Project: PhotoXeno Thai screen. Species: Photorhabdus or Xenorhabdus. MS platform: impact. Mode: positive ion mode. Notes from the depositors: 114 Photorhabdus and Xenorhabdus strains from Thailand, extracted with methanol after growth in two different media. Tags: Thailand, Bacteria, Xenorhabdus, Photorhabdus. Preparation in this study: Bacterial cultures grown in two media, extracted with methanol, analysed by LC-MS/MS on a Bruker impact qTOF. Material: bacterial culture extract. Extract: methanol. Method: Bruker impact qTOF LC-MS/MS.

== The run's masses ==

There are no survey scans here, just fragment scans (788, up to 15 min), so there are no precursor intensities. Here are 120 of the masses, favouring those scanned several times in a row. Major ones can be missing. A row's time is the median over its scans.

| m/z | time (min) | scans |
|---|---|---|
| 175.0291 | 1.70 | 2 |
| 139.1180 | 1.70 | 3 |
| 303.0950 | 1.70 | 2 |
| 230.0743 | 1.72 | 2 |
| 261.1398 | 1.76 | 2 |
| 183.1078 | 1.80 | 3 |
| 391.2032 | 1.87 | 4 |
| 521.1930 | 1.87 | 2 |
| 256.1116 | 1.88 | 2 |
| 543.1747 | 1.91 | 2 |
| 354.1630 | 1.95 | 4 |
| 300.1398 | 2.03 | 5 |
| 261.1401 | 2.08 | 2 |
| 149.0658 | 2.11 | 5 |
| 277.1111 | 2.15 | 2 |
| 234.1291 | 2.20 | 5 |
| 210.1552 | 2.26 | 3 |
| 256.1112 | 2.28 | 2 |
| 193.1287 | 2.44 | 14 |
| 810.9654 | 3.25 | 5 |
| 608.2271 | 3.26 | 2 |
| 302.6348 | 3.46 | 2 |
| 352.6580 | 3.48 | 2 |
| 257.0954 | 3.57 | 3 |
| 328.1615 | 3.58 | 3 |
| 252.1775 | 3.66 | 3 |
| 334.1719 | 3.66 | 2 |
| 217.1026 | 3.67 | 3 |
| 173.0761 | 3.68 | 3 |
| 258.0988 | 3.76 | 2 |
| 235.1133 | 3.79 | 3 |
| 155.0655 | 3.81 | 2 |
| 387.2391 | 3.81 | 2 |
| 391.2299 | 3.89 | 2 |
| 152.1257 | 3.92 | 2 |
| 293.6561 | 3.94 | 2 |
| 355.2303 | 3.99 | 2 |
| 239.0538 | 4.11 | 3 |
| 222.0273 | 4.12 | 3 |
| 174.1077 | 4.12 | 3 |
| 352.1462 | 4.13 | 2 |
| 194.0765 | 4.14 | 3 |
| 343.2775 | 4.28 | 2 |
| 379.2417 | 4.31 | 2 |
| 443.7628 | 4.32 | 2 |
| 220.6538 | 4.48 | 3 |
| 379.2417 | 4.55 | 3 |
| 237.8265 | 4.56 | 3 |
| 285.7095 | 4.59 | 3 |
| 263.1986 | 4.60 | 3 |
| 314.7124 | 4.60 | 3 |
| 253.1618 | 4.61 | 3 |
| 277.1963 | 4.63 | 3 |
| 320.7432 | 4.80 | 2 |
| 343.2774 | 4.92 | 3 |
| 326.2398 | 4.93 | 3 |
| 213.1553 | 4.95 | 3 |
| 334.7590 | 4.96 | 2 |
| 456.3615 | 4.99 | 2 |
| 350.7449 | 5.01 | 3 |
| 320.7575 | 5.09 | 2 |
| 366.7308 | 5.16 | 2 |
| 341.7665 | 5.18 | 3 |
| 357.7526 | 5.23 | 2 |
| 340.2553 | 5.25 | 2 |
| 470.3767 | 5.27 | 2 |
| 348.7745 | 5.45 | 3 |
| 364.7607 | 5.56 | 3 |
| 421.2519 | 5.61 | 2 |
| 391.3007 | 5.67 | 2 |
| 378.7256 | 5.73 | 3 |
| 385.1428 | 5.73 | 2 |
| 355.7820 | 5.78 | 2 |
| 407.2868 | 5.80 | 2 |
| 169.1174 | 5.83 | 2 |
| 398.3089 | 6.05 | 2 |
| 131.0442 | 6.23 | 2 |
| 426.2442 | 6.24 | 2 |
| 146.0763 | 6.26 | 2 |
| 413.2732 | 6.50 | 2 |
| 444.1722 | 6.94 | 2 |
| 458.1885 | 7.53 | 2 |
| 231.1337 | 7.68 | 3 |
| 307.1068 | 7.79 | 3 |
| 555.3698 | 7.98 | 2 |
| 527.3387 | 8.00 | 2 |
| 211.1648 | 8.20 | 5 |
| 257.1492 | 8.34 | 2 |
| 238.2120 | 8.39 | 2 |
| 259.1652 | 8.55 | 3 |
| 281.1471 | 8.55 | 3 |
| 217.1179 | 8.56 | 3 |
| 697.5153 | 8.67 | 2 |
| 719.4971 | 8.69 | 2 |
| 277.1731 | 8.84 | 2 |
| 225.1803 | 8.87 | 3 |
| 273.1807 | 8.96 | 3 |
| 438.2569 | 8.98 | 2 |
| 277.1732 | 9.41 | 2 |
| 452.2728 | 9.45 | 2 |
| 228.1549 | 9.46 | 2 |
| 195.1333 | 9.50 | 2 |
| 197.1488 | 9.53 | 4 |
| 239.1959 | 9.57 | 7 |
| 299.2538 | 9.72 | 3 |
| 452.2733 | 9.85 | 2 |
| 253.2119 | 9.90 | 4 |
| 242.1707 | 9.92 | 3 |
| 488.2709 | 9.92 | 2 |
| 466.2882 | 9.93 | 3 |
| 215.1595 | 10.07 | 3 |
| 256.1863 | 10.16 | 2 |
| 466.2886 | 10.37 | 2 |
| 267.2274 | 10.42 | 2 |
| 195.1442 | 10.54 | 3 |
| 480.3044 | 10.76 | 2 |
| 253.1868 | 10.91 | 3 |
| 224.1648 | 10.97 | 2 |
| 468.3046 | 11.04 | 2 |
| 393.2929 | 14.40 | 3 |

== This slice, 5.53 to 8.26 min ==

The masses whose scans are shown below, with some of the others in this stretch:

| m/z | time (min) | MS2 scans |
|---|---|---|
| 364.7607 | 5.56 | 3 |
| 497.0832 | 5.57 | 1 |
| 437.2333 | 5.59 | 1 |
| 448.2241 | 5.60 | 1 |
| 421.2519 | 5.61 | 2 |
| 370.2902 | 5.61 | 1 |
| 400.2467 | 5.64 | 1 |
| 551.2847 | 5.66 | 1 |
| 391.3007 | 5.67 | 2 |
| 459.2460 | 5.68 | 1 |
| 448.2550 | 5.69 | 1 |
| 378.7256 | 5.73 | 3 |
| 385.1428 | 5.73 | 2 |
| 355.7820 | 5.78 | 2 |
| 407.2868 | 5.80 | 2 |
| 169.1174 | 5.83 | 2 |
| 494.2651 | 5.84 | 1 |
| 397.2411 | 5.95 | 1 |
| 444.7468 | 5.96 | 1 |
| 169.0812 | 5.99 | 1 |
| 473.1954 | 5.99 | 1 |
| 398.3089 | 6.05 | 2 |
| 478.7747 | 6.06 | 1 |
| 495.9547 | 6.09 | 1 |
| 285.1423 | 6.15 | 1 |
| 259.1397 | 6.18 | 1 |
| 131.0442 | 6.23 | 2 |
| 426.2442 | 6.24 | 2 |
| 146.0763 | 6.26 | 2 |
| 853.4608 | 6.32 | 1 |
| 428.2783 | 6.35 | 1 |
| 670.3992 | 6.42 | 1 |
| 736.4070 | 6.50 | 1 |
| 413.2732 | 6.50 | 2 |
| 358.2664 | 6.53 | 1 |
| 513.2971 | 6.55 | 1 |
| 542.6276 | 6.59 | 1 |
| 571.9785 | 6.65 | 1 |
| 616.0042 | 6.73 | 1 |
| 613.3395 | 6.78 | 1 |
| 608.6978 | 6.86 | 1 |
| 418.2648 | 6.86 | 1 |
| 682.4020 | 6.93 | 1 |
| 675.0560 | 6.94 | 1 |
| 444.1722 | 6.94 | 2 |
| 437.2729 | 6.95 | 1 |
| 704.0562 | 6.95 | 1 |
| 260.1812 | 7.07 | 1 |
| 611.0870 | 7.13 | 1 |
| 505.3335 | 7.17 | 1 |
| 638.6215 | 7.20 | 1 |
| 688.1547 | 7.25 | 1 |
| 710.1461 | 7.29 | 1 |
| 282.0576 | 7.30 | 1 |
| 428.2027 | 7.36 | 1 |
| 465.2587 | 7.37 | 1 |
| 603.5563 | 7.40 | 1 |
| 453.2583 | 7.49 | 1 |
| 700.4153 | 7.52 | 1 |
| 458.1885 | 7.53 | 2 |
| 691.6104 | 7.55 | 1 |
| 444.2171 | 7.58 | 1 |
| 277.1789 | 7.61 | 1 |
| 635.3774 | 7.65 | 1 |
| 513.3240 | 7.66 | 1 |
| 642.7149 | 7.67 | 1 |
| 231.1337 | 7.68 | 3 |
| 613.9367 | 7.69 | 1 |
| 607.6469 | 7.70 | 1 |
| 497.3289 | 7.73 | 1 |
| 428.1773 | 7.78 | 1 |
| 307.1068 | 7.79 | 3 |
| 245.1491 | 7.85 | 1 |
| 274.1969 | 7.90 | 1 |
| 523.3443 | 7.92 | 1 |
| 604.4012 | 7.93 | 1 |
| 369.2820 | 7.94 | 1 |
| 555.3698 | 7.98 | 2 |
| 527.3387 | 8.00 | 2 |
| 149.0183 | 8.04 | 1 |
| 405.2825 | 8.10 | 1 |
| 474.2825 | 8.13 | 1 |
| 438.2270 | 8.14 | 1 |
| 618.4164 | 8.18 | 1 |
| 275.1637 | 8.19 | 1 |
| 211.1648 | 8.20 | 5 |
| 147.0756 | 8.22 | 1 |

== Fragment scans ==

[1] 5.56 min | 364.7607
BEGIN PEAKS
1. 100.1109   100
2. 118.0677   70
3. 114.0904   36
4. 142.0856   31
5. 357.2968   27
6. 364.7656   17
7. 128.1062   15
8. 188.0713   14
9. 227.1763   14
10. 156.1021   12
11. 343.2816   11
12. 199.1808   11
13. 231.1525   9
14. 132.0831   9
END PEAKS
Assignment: Fragments with one fitting formula: 100.1109 C6H14N+.

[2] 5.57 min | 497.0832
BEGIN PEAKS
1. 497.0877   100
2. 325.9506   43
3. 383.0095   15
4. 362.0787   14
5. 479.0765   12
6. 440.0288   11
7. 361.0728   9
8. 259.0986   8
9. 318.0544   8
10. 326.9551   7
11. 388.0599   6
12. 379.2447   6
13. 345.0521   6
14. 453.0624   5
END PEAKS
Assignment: Tentative formulas, best first: C16H21N2O16+, score 0.10. Losses from the precursor: H2O to 479.0765.

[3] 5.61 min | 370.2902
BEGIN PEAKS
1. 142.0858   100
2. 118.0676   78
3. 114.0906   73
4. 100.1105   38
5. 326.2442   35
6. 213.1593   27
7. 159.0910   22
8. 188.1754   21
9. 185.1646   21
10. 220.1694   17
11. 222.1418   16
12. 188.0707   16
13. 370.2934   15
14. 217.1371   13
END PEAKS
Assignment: Ion formula probably C21H40NO4+. This scan alone may not settle the call. Estimated probability 0.62.
Peaks:
- m/z 370.2934 C21H40NO4+ precursor
- m/z 142.0858 C7H12NO2+
- m/z 114.0906 C6H12NO+
- m/z 100.1105 C6H14N+

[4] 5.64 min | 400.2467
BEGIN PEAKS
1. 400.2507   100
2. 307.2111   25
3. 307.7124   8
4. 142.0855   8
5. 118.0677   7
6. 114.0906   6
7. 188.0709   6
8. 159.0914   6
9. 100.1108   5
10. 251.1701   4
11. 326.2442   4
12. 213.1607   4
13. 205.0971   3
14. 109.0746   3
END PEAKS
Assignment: Losses from the precursor: C2H2O3 to 326.2442. Fragments with one fitting formula: 100.1108 C6H14N+.

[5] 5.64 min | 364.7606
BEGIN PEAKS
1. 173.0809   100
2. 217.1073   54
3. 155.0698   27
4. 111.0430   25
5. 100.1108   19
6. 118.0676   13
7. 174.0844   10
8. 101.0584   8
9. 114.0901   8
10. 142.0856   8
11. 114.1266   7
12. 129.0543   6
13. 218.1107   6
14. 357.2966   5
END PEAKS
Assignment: Fragments with one fitting formula: 114.1266 C7H16N+, 100.1108 C6H14N+.

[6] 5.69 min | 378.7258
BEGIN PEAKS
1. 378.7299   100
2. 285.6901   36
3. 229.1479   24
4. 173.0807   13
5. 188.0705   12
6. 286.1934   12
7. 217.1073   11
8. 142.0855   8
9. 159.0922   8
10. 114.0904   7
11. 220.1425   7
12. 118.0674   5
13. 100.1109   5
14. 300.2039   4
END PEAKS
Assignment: Fragments with one fitting formula: 100.1109 C6H14N+.

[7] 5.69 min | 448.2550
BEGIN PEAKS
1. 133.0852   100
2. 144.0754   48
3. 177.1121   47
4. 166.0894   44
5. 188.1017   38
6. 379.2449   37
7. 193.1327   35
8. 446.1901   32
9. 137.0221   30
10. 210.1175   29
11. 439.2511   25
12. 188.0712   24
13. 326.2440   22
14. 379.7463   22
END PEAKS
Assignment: Tentative formulas, best first: C25H39NO4P+, score 0.12.

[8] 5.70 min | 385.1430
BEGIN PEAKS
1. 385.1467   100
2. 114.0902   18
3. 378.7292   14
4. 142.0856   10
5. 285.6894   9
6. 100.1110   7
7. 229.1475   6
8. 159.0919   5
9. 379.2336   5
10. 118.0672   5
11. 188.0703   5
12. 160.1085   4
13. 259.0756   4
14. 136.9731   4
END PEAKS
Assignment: The ion is C16H26NaO9+. This ion alone may not settle the call.

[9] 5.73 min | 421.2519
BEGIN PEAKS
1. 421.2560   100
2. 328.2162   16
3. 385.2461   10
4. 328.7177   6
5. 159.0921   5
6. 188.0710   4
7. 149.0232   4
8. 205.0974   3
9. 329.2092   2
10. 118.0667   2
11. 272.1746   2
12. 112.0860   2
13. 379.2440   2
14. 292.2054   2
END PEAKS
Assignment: Losses from the precursor: C2H2O to 379.2440.

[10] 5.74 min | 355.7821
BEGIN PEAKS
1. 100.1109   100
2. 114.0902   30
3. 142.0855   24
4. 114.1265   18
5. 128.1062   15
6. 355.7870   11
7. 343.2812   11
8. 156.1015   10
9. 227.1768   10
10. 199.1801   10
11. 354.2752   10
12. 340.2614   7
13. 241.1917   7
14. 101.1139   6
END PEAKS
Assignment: Fragments with one fitting formula: 114.1265 C7H16N+, 100.1109 C6H14N+.

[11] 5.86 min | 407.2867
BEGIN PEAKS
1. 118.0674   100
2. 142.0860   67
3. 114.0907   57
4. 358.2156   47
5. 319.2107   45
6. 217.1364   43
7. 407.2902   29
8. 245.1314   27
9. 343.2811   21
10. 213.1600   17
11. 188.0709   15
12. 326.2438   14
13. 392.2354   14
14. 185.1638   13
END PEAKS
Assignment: No annotation.

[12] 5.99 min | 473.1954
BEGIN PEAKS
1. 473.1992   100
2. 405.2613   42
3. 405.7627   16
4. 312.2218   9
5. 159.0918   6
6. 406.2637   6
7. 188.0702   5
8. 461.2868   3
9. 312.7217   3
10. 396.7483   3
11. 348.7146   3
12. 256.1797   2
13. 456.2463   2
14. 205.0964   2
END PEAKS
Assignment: Ion formula probably C20H34NaO11+. This ion alone may not settle the call.

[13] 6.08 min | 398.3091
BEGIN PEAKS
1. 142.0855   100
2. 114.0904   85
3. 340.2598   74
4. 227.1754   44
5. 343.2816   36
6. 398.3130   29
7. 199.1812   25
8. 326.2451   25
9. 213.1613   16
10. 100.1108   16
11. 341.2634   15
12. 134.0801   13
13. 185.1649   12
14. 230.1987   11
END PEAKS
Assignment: Fragments with one fitting formula: 134.0801 C5H12NO3+, 100.1108 C6H14N+.

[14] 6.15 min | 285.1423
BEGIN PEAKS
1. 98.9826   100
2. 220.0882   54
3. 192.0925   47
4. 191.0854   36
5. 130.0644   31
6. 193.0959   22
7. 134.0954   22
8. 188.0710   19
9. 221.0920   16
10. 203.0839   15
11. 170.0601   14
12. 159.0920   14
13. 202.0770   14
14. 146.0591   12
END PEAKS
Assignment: No confident match or formula.

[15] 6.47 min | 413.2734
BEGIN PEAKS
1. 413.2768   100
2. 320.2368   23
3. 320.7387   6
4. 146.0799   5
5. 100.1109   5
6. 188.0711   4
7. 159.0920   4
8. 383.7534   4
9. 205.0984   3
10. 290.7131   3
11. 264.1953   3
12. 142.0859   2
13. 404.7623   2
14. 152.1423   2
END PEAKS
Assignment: Fragments with one fitting formula: 146.0799 C6H12NO3+, 100.1109 C6H14N+.

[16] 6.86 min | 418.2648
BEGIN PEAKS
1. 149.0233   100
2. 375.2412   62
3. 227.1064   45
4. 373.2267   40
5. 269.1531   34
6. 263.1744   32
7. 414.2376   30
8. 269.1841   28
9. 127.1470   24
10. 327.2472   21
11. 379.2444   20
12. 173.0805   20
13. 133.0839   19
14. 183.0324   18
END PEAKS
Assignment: Fragments with one fitting formula: 127.1470 C9H19+.

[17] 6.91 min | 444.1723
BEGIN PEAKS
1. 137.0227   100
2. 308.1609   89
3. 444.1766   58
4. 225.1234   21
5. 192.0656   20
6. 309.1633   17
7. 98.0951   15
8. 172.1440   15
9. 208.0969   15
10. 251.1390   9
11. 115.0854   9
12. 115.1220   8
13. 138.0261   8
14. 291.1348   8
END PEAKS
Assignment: Likely Photobactin, CC1OC(c2cccc(O)c2O)=NC1C(=O)NCCCCNC(=O)c1cccc(O)c1O (C22H25N3O7, [M+H]+). Estimated probability 0.76. Likely class: Benzene and substituted derivatives.
Peaks:
- m/z 444.1766 C22H26N3O7+ precursor
- m/z 208.0969 C11H14NO3+
- m/z 192.0656 C10H10NO3+
- m/z 172.1440 C8H18N3O+
- m/z 137.0227 C7H5O3+
- m/z 115.1220 C6H15N2+
- m/z 115.0854 C5H11N2O+
- m/z 98.0951 C6H12N+
Structure candidates for C22H25N3O7 [M+H]+, most likely first:
- 0.76 Photobactin, CC1OC(c2cccc(O)c2O)=NC1C(=O)NCCCCNC(=O)c1cccc(O)c1O
- 0.24 not listed

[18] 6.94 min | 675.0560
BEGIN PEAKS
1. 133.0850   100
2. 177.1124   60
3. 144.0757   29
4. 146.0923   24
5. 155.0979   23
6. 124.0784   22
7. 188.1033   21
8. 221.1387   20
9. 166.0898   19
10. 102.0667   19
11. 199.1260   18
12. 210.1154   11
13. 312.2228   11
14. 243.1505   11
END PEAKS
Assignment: Not annotated.

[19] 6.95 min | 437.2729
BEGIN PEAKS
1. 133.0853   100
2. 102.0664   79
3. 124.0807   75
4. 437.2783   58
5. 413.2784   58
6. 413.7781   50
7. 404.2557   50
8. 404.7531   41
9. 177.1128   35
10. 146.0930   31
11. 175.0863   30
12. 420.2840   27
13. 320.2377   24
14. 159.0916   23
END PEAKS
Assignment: [M+H]+ of C22H36N4O5; best candidate, uncertain: Cipemastat, CN1C(=O)N(CC(C(=O)NO)C(CC2CCCC2)C(=O)N2CCCCC2)C(=O)C1(C)C. Estimated probability 0.58.
Peaks:
- m/z 437.2783 C22H37N4O5+ precursor
- m/z 320.2377 C16H34NO5+ (loss of C6H3N3)
- m/z 175.0863 C10H11N2O+
- m/z 159.0916 C10H11N2+
- m/z 102.0664 C3H8N3O+
Structure candidates for C22H36N4O5 [M+H]+, most likely first:
- 0.58 Cipemastat, CN1C(=O)N(CC(C(=O)NO)C(CC2CCCC2)C(=O)N2CCCCC2)C(=O)C1(C)C
- 0.42 not listed

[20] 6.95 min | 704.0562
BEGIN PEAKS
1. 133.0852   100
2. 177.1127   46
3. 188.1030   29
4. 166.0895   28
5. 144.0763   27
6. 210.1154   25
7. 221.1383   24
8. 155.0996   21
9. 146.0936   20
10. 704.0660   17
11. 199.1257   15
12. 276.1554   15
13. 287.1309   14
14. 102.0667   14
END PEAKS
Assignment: Level 4: C21H23FN3O21P | [M+H]+.
Peaks:
- m/z 704.0660 C21H24FN3O21P+ precursor
- m/z 188.1030 C7H14N3O3+
- m/z 144.0763 C5H10N3O2+
- m/z 133.0852 C6H13O3+
- m/z 102.0667 C3H8N3O+

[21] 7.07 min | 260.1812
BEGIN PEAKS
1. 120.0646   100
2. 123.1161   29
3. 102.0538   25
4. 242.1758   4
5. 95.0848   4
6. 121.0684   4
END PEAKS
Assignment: The ion is C13H26NO4+. Estimated probability 1.00. Likely class: Carboxylic acids and derivatives.
Peaks:
- m/z 242.1758 C13H24NO3+ (loss of H2O)
- m/z 123.1161 C9H15+ (loss of C4H11NO4)
- m/z 120.0646 C4H10NO3+ (loss of C9H16O)
- m/z 102.0538 C4H8NO2+ (loss of C9H18O2)
- m/z 95.0848 C7H11+ (loss of C6H15NO4)

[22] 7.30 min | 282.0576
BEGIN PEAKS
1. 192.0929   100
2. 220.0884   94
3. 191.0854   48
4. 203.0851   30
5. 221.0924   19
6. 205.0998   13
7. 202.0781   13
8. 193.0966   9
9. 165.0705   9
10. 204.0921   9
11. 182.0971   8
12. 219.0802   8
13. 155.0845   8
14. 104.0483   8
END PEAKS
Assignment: Tentative formulas, best first: C16H12NO2S+, score 0.34.

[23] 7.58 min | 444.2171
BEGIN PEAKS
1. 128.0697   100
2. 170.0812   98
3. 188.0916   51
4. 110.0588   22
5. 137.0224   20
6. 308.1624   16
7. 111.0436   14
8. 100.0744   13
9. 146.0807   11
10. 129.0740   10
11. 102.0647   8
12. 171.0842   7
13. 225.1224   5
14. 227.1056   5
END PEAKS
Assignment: Tentative formulas, best first: C25H34NO4S+, score 0.32.

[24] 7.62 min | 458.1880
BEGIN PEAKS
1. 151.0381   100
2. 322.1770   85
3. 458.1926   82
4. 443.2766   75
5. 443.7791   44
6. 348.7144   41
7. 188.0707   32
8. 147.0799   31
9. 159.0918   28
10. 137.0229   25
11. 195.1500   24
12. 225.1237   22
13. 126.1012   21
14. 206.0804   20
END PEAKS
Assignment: Likely formula C23H27N3O7 ([M+H]+, ion C23H28N3O7+). Estimated probability 0.87. Likely class: Benzene and substituted derivatives. This scan alone may not settle the call.
Peaks:
- m/z 458.1926 C23H28N3O7+ precursor
- m/z 206.0804 C11H12NO3+
- m/z 195.1500 C11H19N2O+
- m/z 188.0707 C11H10NO2+
- m/z 159.0918 C10H11N2+
- m/z 151.0381 C8H7O3+
- m/z 147.0799 C10H11O+
- m/z 137.0229 C7H5O3+
- m/z 126.1012 C6H12N3+

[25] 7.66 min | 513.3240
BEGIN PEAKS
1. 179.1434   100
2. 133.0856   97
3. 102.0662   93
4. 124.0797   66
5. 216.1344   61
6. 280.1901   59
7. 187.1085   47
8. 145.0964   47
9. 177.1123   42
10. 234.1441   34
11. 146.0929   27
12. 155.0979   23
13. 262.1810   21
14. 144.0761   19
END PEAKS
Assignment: Unassigned.

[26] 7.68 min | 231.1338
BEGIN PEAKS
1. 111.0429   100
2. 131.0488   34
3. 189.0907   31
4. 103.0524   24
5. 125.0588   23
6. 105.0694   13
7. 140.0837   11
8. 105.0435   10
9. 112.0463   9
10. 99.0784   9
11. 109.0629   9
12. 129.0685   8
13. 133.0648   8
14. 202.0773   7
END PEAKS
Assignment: Likely formula C15H18O2 ([M+H]+, ion C15H19O2+). Estimated probability 0.72.
Peaks:
- m/z 189.0907 C12H13O2+ (loss of C3H6)
- m/z 133.0648 C9H9O+ (loss of C6H10O)
- m/z 131.0488 C9H7O+ (loss of C6H12O)
- m/z 129.0685 C10H9+ (loss of C5H10O2)
- m/z 125.0588 C7H9O2+ (loss of C8H10)
- m/z 111.0429 C6H7O2+ (loss of C9H12)
- m/z 109.0629 C7H9O+ (loss of C8H10O)
- m/z 105.0694 C8H9+ (loss of C7H10O2)
- m/z 103.0524 C8H7+ (loss of C7H12O2)
- m/z 99.0784 C6H11O+ (loss of C9H8O)

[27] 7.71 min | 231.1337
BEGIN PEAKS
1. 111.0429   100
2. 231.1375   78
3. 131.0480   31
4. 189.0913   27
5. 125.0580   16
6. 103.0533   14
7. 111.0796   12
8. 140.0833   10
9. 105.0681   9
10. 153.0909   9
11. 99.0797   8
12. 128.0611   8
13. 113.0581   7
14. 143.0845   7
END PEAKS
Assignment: Likely formula C15H18O2 ([M+H]+, ion C15H19O2+). Estimated probability 0.72.
Peaks:
- m/z 231.1375 C15H19O2+ precursor
- m/z 189.0913 C12H13O2+ (loss of C3H6)
- m/z 153.0909 C9H13O2+ (loss of C6H6)
- m/z 143.0845 C11H11+ (loss of C4H8O2)
- m/z 131.0480 C9H7O+ (loss of C6H12O)
- m/z 125.0580 C7H9O2+ (loss of C8H10)
- m/z 113.0581 C6H9O2+ (loss of C9H10)
- m/z 111.0796 C7H11O+ (loss of C8H8O)
- m/z 111.0429 C6H7O2+ (loss of C9H12)
- m/z 105.0681 C8H9+ (loss of C7H10O2)
- m/z 103.0533 C8H7+ (loss of C7H12O2)
- m/z 99.0797 C6H11O+ (loss of C9H8O)

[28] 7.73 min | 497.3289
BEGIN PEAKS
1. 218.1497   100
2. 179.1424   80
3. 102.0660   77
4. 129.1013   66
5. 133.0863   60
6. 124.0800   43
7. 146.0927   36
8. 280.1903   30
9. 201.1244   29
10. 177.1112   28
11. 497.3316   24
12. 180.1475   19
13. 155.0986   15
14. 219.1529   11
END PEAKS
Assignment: Ion formula probably C25H45N4O6+. Estimated probability 0.55.
Peaks:
- m/z 497.3316 C25H45N4O6+ precursor
- m/z 280.1903 C16H26NO3+
- m/z 218.1497 C9H20N3O3+
- m/z 179.1424 C12H19O+
- m/z 129.1013 C6H13N2O+
- m/z 102.0660 C3H8N3O+
Structure candidates for C25H44N4O6 [M+H]+, most likely first:
- 0.31 Luminmycin C, CCCCCCCC=CC=CC(=O)NC(C(=O)NC(CCCCN)C(=O)NC(C)C(=O)O)C(C)O
- 0.69 not listed

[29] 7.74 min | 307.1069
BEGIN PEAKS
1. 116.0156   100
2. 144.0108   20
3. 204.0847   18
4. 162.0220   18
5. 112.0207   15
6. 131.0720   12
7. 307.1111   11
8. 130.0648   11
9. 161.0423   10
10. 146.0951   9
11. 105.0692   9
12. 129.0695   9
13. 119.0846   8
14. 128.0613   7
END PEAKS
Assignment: Tentative formulas, best first: C15H19N2O3S+, score 0.09.

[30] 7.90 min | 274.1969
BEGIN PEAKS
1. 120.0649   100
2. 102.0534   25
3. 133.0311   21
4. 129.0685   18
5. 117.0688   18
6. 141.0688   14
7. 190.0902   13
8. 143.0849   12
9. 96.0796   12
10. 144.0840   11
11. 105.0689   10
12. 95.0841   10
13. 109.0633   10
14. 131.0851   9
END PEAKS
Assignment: Tentative formulas, best first: C14H28NO4+, score 0.11. Fragments with one fitting formula: 102.0534 C4H8NO2+.

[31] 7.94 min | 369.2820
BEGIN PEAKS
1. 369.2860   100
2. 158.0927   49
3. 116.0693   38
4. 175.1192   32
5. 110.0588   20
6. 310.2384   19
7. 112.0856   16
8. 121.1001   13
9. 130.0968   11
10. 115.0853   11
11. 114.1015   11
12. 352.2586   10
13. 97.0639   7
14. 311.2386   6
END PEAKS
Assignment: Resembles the [M+H]+ spectrum of FA 14:1 amide of arginine (m/z 383.3017); the precursor differs by -CH2. Ion C19H37N4O3+, neutral C19H36N4O3. Suggests one CH2 fewer (demethylated form or lower homolog). The scaffold is a hypothesis.
Peaks:
- m/z 369.2860 C19H37N4O3+ precursor
- m/z 352.2586 C19H34N3O3+ (loss of NH3)
- m/z 311.2386 C16H31N4O2+ (loss of C3H6O)
- m/z 310.2384 C18H32NO3+ (loss of CH5N3)
- m/z 130.0968 C5H12N3O+
- m/z 121.1001 C9H13+
- m/z 116.0693 C5H10NO2+
- m/z 115.0853 C5H11N2O+
- m/z 114.1015 C5H12N3+
- m/z 112.0856 C5H10N3+

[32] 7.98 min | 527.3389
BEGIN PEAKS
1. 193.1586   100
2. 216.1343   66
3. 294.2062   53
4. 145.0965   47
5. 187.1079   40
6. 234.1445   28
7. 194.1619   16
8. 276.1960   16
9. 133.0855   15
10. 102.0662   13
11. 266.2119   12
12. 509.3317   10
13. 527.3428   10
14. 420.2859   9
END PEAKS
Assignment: Tentative formulas, best first: C26H47N4O7+, score 0.19. Losses from the precursor: H2O to 509.3317.

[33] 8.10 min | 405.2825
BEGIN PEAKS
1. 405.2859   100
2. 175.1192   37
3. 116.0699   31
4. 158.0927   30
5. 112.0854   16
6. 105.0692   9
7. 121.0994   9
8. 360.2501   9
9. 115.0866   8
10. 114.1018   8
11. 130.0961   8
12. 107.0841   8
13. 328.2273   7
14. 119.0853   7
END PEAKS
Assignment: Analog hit: FA 22:4 amide of arginine | [M+H]+ | delta -84.0939 | -C6H12. That gives C22H36N4O3 ([M+H]+). The link is tentative.
Peaks:
- m/z 405.2859 C22H37N4O3+ precursor
- m/z 130.0961 C5H12N3O+
- m/z 121.0994 C9H13+
- m/z 119.0853 C9H11+
- m/z 116.0699 C5H10NO2+
- m/z 115.0866 C5H11N2O+
- m/z 114.1018 C5H12N3+
- m/z 112.0854 C5H10N3+
- m/z 107.0841 C8H11+
- m/z 105.0692 C8H9+

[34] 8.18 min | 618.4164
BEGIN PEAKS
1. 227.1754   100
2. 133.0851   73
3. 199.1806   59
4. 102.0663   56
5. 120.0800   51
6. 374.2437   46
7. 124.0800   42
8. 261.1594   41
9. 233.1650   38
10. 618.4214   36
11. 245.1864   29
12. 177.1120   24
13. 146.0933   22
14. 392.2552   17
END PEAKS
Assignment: Likely formula C33H55N5O6 ([M+H]+, ion C33H56N5O6+). Estimated probability 0.98.
Peaks:
- m/z 618.4214 C33H56N5O6+ precursor
- m/z 392.2552 C21H34N3O4+
- m/z 374.2437 C21H32N3O3+
- m/z 233.1650 C14H21N2O+
- m/z 199.1806 C11H23N2O+
- m/z 120.0800 C8H10N+
- m/z 102.0663 C3H8N3O+

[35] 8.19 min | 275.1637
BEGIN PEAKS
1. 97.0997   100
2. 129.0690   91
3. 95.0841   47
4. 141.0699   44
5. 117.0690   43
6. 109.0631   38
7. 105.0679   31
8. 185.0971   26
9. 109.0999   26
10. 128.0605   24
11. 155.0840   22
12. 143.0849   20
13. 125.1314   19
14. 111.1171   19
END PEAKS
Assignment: Ion formula probably C17H23O3+. Estimated probability 0.87.
Peaks:
- m/z 185.0971 C13H13O+ (loss of C4H10O2)
- m/z 155.0840 C12H11+ (loss of C5H12O3)
- m/z 143.0849 C11H11+ (loss of C6H12O3)
- m/z 141.0699 C11H9+ (loss of C6H14O3)
- m/z 129.0690 C10H9+ (loss of C7H14O3)
- m/z 125.1314 C9H17+ (loss of C8H6O3)
- m/z 117.0690 C9H9+ (loss of C8H14O3)
- m/z 111.1171 C8H15+ (loss of C9H8O3)
- m/z 109.0999 C8H13+ (loss of C9H10O3)
- m/z 109.0631 C7H9O+ (loss of C10H14O2)
- m/z 105.0679 C8H9+ (loss of C9H14O3)
- m/z 97.0997 C7H13+ (loss of C10H10O3)
- m/z 95.0841 C7H11+ (loss of C10H12O3)

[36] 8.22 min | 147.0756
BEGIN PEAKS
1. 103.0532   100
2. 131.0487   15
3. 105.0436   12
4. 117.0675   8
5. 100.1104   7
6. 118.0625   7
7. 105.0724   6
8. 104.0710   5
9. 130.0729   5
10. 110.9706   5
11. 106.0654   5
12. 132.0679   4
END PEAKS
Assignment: Fragments with one fitting formula: 104.0710 C4H10NO2+.

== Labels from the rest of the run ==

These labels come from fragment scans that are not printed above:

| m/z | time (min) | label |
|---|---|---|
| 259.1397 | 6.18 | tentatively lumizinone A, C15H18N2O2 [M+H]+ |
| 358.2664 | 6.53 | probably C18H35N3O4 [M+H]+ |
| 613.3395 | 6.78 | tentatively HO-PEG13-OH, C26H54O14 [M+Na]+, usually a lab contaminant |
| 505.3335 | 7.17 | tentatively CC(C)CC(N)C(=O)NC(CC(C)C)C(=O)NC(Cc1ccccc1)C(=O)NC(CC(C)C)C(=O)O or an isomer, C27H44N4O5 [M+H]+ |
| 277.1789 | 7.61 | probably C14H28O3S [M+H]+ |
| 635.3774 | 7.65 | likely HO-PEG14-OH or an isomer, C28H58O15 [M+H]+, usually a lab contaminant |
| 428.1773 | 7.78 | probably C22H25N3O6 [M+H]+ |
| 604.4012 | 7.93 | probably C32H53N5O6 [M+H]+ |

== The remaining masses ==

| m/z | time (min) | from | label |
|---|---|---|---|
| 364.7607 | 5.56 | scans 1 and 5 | no label |
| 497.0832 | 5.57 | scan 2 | no label |
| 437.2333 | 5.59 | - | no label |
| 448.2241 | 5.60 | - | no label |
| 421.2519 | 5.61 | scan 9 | no label |
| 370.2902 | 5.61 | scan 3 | tentatively C21H40NO4+ |
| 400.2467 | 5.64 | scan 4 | no label |
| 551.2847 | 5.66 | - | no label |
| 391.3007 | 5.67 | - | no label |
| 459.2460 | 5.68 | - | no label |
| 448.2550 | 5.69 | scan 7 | no label |
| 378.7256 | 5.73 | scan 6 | no label |
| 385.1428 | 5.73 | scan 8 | probably C16H26NaO9+ |
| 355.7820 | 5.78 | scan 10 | no label |
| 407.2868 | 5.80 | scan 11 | no label |
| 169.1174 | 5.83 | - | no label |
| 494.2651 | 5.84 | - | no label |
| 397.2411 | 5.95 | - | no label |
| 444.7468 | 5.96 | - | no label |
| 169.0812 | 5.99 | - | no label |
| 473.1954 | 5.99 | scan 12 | tentatively C20H34NaO11+ |
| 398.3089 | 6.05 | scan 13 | no label |
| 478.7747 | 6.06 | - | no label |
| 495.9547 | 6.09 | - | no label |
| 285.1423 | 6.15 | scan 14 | no label |
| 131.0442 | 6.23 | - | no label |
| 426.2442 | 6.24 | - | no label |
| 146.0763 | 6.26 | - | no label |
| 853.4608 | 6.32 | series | probably a PEG-type polymer or detergent, in a series 44.026 Da apart in neutral mass |
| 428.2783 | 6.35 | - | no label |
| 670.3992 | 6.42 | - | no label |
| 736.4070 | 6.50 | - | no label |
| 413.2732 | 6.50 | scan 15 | no label |
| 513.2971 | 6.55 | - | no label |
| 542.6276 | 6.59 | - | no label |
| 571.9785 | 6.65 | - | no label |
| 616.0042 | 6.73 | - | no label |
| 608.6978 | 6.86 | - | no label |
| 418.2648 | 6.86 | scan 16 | no label |
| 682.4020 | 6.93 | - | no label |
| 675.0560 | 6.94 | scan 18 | no label |
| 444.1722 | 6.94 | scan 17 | likely Photobactin, C22H25N3O7 [M+H]+ |
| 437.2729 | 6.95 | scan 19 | tentatively Cipemastat, C22H36N4O5 [M+H]+ |
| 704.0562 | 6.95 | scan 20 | probably C21H23FN3O21P [M+H]+ |
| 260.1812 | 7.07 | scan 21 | C13H26NO4+ |
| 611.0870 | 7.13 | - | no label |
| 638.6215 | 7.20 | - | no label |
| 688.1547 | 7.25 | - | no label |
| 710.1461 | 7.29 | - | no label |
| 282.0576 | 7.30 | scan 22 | no label |
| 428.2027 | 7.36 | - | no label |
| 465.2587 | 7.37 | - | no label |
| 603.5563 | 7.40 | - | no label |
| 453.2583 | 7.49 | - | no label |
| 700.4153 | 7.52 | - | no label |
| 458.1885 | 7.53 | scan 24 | probably C23H27N3O7 [M+H]+ |
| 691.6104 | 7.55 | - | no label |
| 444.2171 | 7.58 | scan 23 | no label |
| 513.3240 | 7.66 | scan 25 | no label |
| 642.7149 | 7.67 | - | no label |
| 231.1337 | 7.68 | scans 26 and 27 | probably C15H18O2 [M+H]+ |
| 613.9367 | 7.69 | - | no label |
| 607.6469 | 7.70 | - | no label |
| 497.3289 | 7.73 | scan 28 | tentatively C25H45N4O6+ |
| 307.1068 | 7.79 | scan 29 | no label |
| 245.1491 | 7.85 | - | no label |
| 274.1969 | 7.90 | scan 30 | no label |
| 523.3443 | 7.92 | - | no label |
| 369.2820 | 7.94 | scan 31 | probably C19H36N4O3 [M+H]+ |
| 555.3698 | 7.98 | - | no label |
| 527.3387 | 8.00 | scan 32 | no label |
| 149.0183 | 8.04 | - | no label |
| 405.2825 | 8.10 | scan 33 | probably C22H36N4O3 [M+H]+ |
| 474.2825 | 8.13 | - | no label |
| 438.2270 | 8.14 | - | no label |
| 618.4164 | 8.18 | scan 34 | probably C33H55N5O6 [M+H]+ |
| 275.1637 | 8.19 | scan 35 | tentatively C17H23O3+ |
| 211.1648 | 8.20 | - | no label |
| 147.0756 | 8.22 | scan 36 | no label |